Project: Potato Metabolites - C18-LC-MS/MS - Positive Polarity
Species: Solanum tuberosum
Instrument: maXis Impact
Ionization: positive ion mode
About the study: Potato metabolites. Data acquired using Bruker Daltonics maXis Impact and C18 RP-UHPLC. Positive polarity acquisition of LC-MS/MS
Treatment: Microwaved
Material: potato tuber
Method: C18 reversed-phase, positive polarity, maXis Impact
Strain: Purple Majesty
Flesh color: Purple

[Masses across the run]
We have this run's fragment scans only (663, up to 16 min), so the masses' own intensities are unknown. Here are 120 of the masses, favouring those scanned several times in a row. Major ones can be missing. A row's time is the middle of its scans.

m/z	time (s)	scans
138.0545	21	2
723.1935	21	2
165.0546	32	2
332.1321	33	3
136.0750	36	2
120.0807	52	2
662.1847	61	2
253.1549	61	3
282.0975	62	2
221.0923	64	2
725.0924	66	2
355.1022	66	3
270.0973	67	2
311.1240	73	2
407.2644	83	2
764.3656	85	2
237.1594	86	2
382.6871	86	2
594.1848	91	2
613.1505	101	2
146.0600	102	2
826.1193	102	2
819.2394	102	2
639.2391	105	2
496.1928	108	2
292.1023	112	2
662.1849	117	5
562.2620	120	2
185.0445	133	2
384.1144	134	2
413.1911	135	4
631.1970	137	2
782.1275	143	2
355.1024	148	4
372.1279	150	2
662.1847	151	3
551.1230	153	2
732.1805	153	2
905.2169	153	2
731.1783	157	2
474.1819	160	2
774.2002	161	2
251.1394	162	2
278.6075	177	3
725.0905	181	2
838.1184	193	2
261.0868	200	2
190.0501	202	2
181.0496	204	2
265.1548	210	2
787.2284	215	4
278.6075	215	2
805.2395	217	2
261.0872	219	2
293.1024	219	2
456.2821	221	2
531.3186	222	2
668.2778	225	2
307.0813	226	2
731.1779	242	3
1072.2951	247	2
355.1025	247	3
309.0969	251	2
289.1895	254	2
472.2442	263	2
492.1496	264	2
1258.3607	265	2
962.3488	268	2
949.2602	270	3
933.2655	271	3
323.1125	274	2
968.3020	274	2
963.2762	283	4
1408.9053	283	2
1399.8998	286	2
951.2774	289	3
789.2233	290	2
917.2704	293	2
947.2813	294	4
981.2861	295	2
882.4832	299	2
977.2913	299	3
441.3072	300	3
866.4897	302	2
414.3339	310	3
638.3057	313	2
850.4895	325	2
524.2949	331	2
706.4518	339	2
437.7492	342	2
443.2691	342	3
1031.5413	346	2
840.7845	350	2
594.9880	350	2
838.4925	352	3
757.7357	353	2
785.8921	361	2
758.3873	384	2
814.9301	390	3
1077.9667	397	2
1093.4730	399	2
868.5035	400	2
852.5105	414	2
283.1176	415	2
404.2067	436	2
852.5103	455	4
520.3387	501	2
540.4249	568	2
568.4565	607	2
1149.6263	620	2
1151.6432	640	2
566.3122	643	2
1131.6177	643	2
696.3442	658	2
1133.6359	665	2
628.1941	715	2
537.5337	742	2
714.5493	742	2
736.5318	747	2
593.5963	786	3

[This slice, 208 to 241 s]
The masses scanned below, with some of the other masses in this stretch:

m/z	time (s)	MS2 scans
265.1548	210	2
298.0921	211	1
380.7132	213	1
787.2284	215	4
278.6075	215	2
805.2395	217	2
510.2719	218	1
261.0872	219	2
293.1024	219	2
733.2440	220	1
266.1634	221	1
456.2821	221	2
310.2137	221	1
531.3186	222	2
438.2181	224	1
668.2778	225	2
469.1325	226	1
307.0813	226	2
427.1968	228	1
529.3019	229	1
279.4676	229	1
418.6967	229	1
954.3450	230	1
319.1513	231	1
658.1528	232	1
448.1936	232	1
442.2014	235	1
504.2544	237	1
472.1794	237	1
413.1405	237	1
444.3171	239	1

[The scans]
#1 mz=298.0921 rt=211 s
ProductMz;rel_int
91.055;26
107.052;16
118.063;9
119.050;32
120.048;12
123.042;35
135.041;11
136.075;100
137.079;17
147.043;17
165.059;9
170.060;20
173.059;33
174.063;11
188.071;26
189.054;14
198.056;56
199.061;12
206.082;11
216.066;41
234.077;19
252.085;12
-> C13H16NO7+; most likely C13H15NO7 as [M+H]+. No structure assigned. Confidence 0.99. Class: Carboxylic acids and derivatives.
Possible structures for C13H15NO7 [M+H]+ (probability):
O=C(O)CC(O)C(=O)NC(Cc1ccc(O)cc1)C(=O)O, p=45%
O=C(CC(O)C(=O)O)NC(Cc1ccc(O)cc1)C(=O)O (in silico), p=6%
none of these, p=49%
Peak formulas, by exact mass:
m/z 252.085 C12H14NO5+
m/z 234.077 C12H12NO4+
m/z 216.066 C12H10NO3+
m/z 206.082 C11H12NO3+
m/z 198.056 C12H8NO2+
m/z 189.054 C11H9O3+
m/z 188.071 C11H10NO2+
m/z 173.059 C11H9O2+
m/z 170.060 C11H8NO+
m/z 147.043 C9H7O2+
m/z 136.075 C8H10NO+
m/z 91.055 C7H7+

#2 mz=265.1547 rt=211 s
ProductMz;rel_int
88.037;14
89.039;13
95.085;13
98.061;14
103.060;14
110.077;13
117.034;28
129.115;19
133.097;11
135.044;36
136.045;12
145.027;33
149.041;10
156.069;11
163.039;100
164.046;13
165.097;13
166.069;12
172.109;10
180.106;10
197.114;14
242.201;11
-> C14H21N2O3+; most likely C14H20N2O3 as [M+H]+. No structure assigned. Confidence 0.78.
Possible structures (probability):
CNCCCCNC(=O)C=Cc1ccc(O)c(O)c1 as [M+H]+ (in silico), p=4%
N-(5-aminopentyl)-3-(3,4-dihydroxyphenyl)prop-2-enamide, NCCCCCNC(=O)C=Cc1ccc(O)c(O)c1 as [M+H]+ (in silico), p=3%
CC(C)=CCNC(=O)C=Cc1ccc(O)c(O)c1 as [M+NH4]+, p=3%
none of these, p=90%
Peak formulas, by exact mass:
m/z 163.039 C9H7O3+
m/z 145.027 C9H5O2+
m/z 135.044 C8H7O2+
m/z 133.097 C5H13N2O2+
m/z 117.034 C8H5O+
m/z 95.085 C7H11+
m/z 89.039 C7H5+

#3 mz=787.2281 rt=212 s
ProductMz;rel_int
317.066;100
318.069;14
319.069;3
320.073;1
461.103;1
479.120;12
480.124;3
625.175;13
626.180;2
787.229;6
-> Ion formula C34H43O21+; adduct and structure open. Confidence 1.00. Class: Flavonoids.
Possible structures (probability):
COc1cc(-c2oc3cc(OC4OC(COC5OC(C)C(O)C(O)C5O)C(O)C(O)C4O)cc(O)c3c(=O)c2OC2OC(CO)C(O)C(O)C2O)ccc1O as [M+H]+, p=12%
COc1cc(-c2oc3cc(OC4OC(CO)C(O)C(O)C4O)cc(O)c3c(=O)c2OC2OC(COC3OC(C)C(O)C(O)C3O)C(O)C(O)C2O)ccc1O as [M+H]+, p=8%
COc1ccc(-c2oc3cc(OC4OC(CO)C(O)C(O)C4O)cc(O)c3c(=O)c2OC2OC(COC3OC(C)C(O)C(O)C3O)C(O)C(O)C2O)cc1O as [M+H]+, p=7%
COc1cc(-c2[o+]c3cc(O)cc(OC4OC(CO)C(O)C(O)C4O)c3cc2OC2OC(COC3OC(C)C(O)C(O)C3O)C(O)C(O)C2O)cc(O)c1O as [M]+, p=7%
none of these, p=66%
Peak formulas, by exact mass:
m/z 787.229 C34H43O21+ precursor
m/z 625.175 C28H33O16+
m/z 317.066 C16H13O7+

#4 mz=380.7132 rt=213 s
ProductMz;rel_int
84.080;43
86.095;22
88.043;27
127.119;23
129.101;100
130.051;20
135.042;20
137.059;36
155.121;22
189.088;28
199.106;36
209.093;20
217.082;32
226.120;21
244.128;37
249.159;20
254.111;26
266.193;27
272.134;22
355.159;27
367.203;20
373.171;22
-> Fragments with one fitting formula: 86.095 C5H12N+, 84.080 C5H10N+.

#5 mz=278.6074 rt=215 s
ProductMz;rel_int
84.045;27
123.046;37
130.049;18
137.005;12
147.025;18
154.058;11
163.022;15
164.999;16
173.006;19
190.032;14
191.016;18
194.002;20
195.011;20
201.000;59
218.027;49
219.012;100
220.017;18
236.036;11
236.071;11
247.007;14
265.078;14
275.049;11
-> Unknown.

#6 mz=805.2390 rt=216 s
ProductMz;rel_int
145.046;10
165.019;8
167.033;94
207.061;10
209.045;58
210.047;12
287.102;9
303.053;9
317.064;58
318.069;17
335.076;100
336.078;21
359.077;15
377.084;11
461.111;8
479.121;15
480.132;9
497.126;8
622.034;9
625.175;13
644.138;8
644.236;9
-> C34H45O22+; most likely C34H44O22 as [M+H]+. No structure assigned. Confidence 0.92.
Peak formulas, by exact mass:
m/z 625.175 C28H33O16+
m/z 497.126 C22H25O13+
m/z 461.111 C15H25O16+
m/z 359.077 C18H15O8+
m/z 335.076 C16H15O8+
m/z 317.064 C16H13O7+
m/z 209.045 C10H9O5+
m/z 167.033 C8H7O4+
m/z 165.019 C8H5O4+

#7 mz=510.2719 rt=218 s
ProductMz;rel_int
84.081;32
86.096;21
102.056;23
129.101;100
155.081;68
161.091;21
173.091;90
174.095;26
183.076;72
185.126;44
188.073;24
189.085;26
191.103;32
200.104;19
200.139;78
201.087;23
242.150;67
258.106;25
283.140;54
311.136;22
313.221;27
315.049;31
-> Fragments with one fitting formula: 161.091 C6H13N2O3+, 102.056 C4H8NO2+, 86.096 C5H12N+, 84.081 C5H10N+.

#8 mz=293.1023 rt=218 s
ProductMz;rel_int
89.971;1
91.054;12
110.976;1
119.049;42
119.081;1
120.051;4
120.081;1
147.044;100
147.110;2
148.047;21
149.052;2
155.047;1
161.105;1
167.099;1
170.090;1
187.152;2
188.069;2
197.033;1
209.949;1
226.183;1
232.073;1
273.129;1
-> Ion formula C15H17O6+; adduct and structure open. May be an in-source fragment. Confidence 0.90.
Peak formulas, by exact mass:
m/z 147.044 C9H7O2+
m/z 119.049 C8H7O+
m/z 91.054 C7H7+

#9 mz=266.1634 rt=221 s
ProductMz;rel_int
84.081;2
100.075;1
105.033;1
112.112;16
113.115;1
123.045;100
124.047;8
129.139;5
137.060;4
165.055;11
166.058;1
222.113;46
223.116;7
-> Fragments with one fitting formula: 112.112 C7H14N+.

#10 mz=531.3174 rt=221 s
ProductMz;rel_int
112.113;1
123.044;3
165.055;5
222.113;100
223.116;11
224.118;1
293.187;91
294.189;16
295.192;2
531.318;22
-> Ion formula C28H43N4O6+; adduct and structure open. Confidence 1.00. Class: Phenols.
Peak formulas, by exact mass:
m/z 531.318 C28H43N4O6+ precursor
m/z 222.113 C12H16NO3+
m/z 165.055 C9H9O3+

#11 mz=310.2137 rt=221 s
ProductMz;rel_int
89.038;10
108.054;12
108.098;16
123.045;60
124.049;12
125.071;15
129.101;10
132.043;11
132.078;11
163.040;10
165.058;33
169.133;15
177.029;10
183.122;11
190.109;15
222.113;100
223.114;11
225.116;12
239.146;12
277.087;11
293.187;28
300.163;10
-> C16H28N3O3+; most likely C16H27N3O3 as [M+H]+. No structure assigned. Confidence 0.74. Class: Phenols.
Possible structures for C16H27N3O3 [M+H]+ (probability):
NCCCCNCCCNC(=O)CCc1ccc(O)c(O)c1, p=39%
NCCCNCCCCNC(=O)CCc1ccc(O)c(O)c1, p=4%
none of these, p=57%
Peak formulas, by exact mass:
m/z 293.187 C16H25N2O3+
m/z 222.113 C12H16NO3+
m/z 169.133 C9H17N2O+
m/z 163.040 C9H7O3+
m/z 129.101 C6H13N2O+
m/z 125.071 C6H9N2O+
m/z 123.045 C7H7O2+
m/z 108.054 C5H6N3+
m/z 89.038 C7H5+

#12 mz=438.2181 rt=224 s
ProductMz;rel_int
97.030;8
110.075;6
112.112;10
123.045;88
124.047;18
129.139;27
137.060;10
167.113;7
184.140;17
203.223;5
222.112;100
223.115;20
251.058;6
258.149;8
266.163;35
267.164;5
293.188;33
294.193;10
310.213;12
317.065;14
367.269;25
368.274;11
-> Fragments with one fitting formula: 129.139 C7H17N2+, 112.112 C7H14N+.

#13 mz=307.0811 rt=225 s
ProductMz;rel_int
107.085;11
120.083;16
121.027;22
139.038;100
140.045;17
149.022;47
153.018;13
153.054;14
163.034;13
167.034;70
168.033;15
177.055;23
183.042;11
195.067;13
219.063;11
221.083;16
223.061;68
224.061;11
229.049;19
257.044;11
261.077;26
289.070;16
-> Neutral losses: H2O to 289.070.

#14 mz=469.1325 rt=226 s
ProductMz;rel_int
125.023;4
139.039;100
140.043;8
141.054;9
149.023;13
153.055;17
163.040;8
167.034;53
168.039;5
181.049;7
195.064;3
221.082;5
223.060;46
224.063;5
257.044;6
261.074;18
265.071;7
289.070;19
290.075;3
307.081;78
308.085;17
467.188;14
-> C21H25O12+; most likely C21H24O12 as [M+H]+. No structure assigned. Confidence 0.99.
Peak formulas, by exact mass:
m/z 307.081 C15H15O7+
m/z 289.070 C15H13O6+
m/z 265.071 C13H13O6+
m/z 261.074 C14H13O5+
m/z 257.044 C14H9O5+
m/z 223.060 C11H11O5+
m/z 221.082 C12H13O4+
m/z 181.049 C9H9O4+
m/z 167.034 C8H7O4+
m/z 163.040 C9H7O3+
m/z 153.055 C8H9O3+
m/z 149.023 C8H5O3+
m/z 141.054 C7H9O3+
m/z 139.039 C7H7O3+
m/z 125.023 C6H5O3+

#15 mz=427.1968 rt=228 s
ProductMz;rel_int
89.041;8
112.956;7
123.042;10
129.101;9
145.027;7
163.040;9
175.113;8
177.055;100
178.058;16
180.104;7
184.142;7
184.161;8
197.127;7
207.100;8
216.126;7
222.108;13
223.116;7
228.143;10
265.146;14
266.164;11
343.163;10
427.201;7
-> Neutral losses: C6H10O5 to 265.146.

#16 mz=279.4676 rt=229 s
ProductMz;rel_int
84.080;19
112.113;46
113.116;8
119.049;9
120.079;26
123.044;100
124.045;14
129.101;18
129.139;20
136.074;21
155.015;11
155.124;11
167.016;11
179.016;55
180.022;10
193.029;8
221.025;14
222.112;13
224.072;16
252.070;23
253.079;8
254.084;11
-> No confident match or formula.

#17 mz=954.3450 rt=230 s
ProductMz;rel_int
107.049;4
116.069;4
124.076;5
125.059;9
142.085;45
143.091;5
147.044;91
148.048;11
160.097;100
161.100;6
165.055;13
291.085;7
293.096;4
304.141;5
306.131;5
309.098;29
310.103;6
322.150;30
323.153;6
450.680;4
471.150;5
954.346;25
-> Ion formula probably C40H60NO25+. Confidence 0.57.
Peak formulas, by exact mass:
m/z 954.346 C40H60NO25+ precursor
m/z 471.150 C21H27O12+
m/z 322.150 C13H24NO8+
m/z 309.098 C15H17O7+
m/z 304.141 C13H22NO7+
m/z 293.096 C22H13O+
m/z 291.085 C15H15O6+
m/z 165.055 C9H9O3+
m/z 160.097 C7H14NO3+
m/z 147.044 C9H7O2+
m/z 142.085 C7H12NO2+
m/z 125.059 C7H9O2+
m/z 124.076 C7H10NO+

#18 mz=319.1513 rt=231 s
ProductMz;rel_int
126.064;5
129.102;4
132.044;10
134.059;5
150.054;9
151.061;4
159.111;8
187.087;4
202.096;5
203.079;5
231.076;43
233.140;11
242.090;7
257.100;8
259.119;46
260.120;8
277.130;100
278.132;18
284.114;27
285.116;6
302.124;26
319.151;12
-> Neutral losses: NH3 to 302.124, H2O + NH3 to 284.114.

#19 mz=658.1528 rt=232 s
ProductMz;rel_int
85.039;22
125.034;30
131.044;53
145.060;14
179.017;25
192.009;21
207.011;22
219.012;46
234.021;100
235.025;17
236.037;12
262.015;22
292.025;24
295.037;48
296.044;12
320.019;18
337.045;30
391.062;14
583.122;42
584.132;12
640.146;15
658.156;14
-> Ion formula probably C26H32N3O15S+. Confidence 0.59.
Peak formulas, by exact mass:
m/z 658.156 C26H32N3O15S+ precursor
m/z 640.146 C26H30N3O14S+
m/z 584.132 C23H26N3O15+
m/z 583.122 C24H27N2O13S+
m/z 145.060 C5H9N2O3+
m/z 131.044 C4H7N2O3+
m/z 125.034 C5H5N2O2+
m/z 85.039 C3H5N2O+

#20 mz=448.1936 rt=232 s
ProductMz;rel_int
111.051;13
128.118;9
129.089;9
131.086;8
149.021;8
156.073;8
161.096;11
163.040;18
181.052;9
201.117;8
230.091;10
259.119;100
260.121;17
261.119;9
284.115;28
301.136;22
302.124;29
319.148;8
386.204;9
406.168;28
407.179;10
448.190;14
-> Ion formula probably C19H26N7O6+. A better scan would help confirm this. Confidence 0.52.
Possible structures for C19H25N7O6 [M+H]+ (probability):
NC1=NC2NCC(CNc3ccc(C(=O)NC(CCC(=O)O)C(=O)O)cc3)NC2C(=O)N1, p=26%
none of these, p=74%
Peak formulas, by exact mass:
m/z 448.190 C19H26N7O6+ precursor
m/z 406.168 C18H24N5O6+
m/z 302.124 C14H16N5O3+
m/z 261.119 C9H17N4O5+
m/z 230.091 C12H12N3O2+
m/z 163.040 C9H7O3+
m/z 161.096 C11H13O+
m/z 131.086 C10H11+
m/z 128.118 C6H14N3+

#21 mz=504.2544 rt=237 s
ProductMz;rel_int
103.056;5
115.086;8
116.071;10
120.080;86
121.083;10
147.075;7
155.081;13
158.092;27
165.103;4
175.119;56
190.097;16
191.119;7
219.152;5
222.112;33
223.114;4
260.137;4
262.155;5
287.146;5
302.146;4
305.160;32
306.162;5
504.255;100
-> C23H34N7O6+; most likely C23H33N7O6 as [M+H]+. No structure assigned. Confidence 0.90.
Possible structures for C23H33N7O6 [M+H]+ (probability):
CC(NC(=O)C1CCC(=O)N1)C(=O)NC(Cc1ccccc1)C(=O)NC(CCCNC(=N)N)C(=O)O (in silico), p=22%
none of these, p=78%
Peak formulas, by exact mass:
m/z 504.255 C23H34N7O6+ precursor
m/z 305.160 C15H21N4O3+
m/z 302.146 C11H20N5O5+
m/z 287.146 C10H19N6O4+
m/z 262.155 C14H20N3O2+
m/z 222.112 C12H16NO3+
m/z 191.119 C11H15N2O+
m/z 190.097 C10H12N3O+
m/z 175.119 C6H15N4O2+
m/z 165.103 C9H13N2O+
m/z 158.092 C6H12N3O2+
m/z 155.081 C7H11N2O2+
m/z 120.080 C8H10N+
m/z 116.071 C5H10NO2+
m/z 115.086 C5H11N2O+

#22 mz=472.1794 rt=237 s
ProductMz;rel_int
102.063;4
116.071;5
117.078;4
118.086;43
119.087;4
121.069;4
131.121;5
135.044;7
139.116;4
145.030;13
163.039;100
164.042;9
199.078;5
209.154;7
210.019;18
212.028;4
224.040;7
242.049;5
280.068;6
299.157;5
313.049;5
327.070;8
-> Ion formula probably C21H30NO11+. Confidence 0.53.
Peak formulas, by exact mass:
m/z 327.070 C14H15O9+
m/z 280.068 C9H14NO9+
m/z 242.049 C6H12NO9+
m/z 224.040 C6H10NO8+
m/z 209.154 C13H21O2+
m/z 163.039 C9H7O3+
m/z 135.044 C8H7O2+

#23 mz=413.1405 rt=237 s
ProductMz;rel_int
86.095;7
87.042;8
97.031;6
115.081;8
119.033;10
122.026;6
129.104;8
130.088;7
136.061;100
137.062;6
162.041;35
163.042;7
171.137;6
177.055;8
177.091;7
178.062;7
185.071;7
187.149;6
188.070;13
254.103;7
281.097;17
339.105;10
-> Tentatively N6-Threonylcarbamoyladenosine, CC(O)C(NC(=O)Nc1ncnc2c1ncn2C1OC(CO)C(O)C1O)C(=O)O (C15H20N6O8, [M+H]+). Confidence 0.51. Class: Purine nucleosides.
Possible structures for C15H20N6O8 [M+H]+ (probability):
N6-Threonylcarbamoyladenosine, CC(O)C(NC(=O)Nc1ncnc2c1ncn2C1OC(CO)C(O)C1O)C(=O)O, p=51%
CC(O)C(NC(=O)Nc1ncnc2c1ncn2C1(CO)OCC(O)C1O)C(=O)O, p=4%
CC(O)C(NC(=O)Nc1nc2cncnc2n1C1OC(CO)C(O)C1O)C(=O)O, p=3%
none of these, p=42%
Peak formulas, by exact mass:
m/z 339.105 C12H15N6O6+
m/z 188.070 C11H10NO2+
m/z 185.071 C11H9N2O+
m/z 177.091 C11H13O2+
m/z 177.055 C10H9O3+

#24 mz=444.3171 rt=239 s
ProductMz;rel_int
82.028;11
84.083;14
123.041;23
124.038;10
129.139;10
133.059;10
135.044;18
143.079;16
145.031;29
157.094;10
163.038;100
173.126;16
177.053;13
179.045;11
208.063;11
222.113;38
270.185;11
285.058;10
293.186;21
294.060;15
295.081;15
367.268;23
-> C21H42N5O5+; most likely C21H41N5O5 as [M+H]+. No structure assigned. A better scan would help confirm this. Confidence 0.75.
Peak formulas, by exact mass:
m/z 367.268 C19H35N4O3+
m/z 270.185 C18H24NO+
m/z 222.113 C12H16NO3+
m/z 179.045 C8H7N2O3+
m/z 163.038 C9H7O3+
m/z 135.044 C8H7O2+
m/z 129.139 C7H17N2+
m/z 123.041 C2H7N2O4+

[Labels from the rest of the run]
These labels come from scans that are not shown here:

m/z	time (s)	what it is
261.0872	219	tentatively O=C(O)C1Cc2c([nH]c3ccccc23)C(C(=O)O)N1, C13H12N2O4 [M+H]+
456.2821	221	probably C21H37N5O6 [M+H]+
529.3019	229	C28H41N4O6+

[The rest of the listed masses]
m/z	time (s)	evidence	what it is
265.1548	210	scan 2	probably C14H20N2O3 [M+H]+
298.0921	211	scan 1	probably C13H15NO7 [M+H]+
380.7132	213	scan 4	unassigned
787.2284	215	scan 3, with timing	probably [M+H-H2O]+ of the molecule that gives 805.2395 (C34H44O22)
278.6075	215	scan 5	unassigned
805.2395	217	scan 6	probably C34H44O22 [M+H]+
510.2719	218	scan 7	unassigned
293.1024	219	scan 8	probably C15H17O6+
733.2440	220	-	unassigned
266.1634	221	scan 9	unassigned
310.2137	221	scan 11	probably C16H27N3O3 [M+H]+
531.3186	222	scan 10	C28H43N4O6+
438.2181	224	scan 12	unassigned
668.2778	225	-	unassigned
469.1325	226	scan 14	probably C21H24O12 [M+H]+
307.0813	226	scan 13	unassigned
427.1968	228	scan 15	unassigned
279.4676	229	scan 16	unassigned
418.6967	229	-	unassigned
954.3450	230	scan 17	tentatively C40H60NO25+
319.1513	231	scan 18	unassigned
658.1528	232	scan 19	tentatively C26H32N3O15S+
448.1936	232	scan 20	tentatively C19H26N7O6+
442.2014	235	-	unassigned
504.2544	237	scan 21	probably C23H33N7O6 [M+H]+
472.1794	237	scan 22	tentatively C21H30NO11+
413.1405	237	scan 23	tentatively N6-Threonylcarbamoyladenosine, C15H20N6O8 [M+H]+
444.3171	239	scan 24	probably C21H41N5O5 [M+H]+

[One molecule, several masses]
- At 217 s, 2 masses probably come from one molecule, C34H44O22: 805.2395 [M+H]+ and 787.2284 [M+H-H2O]+.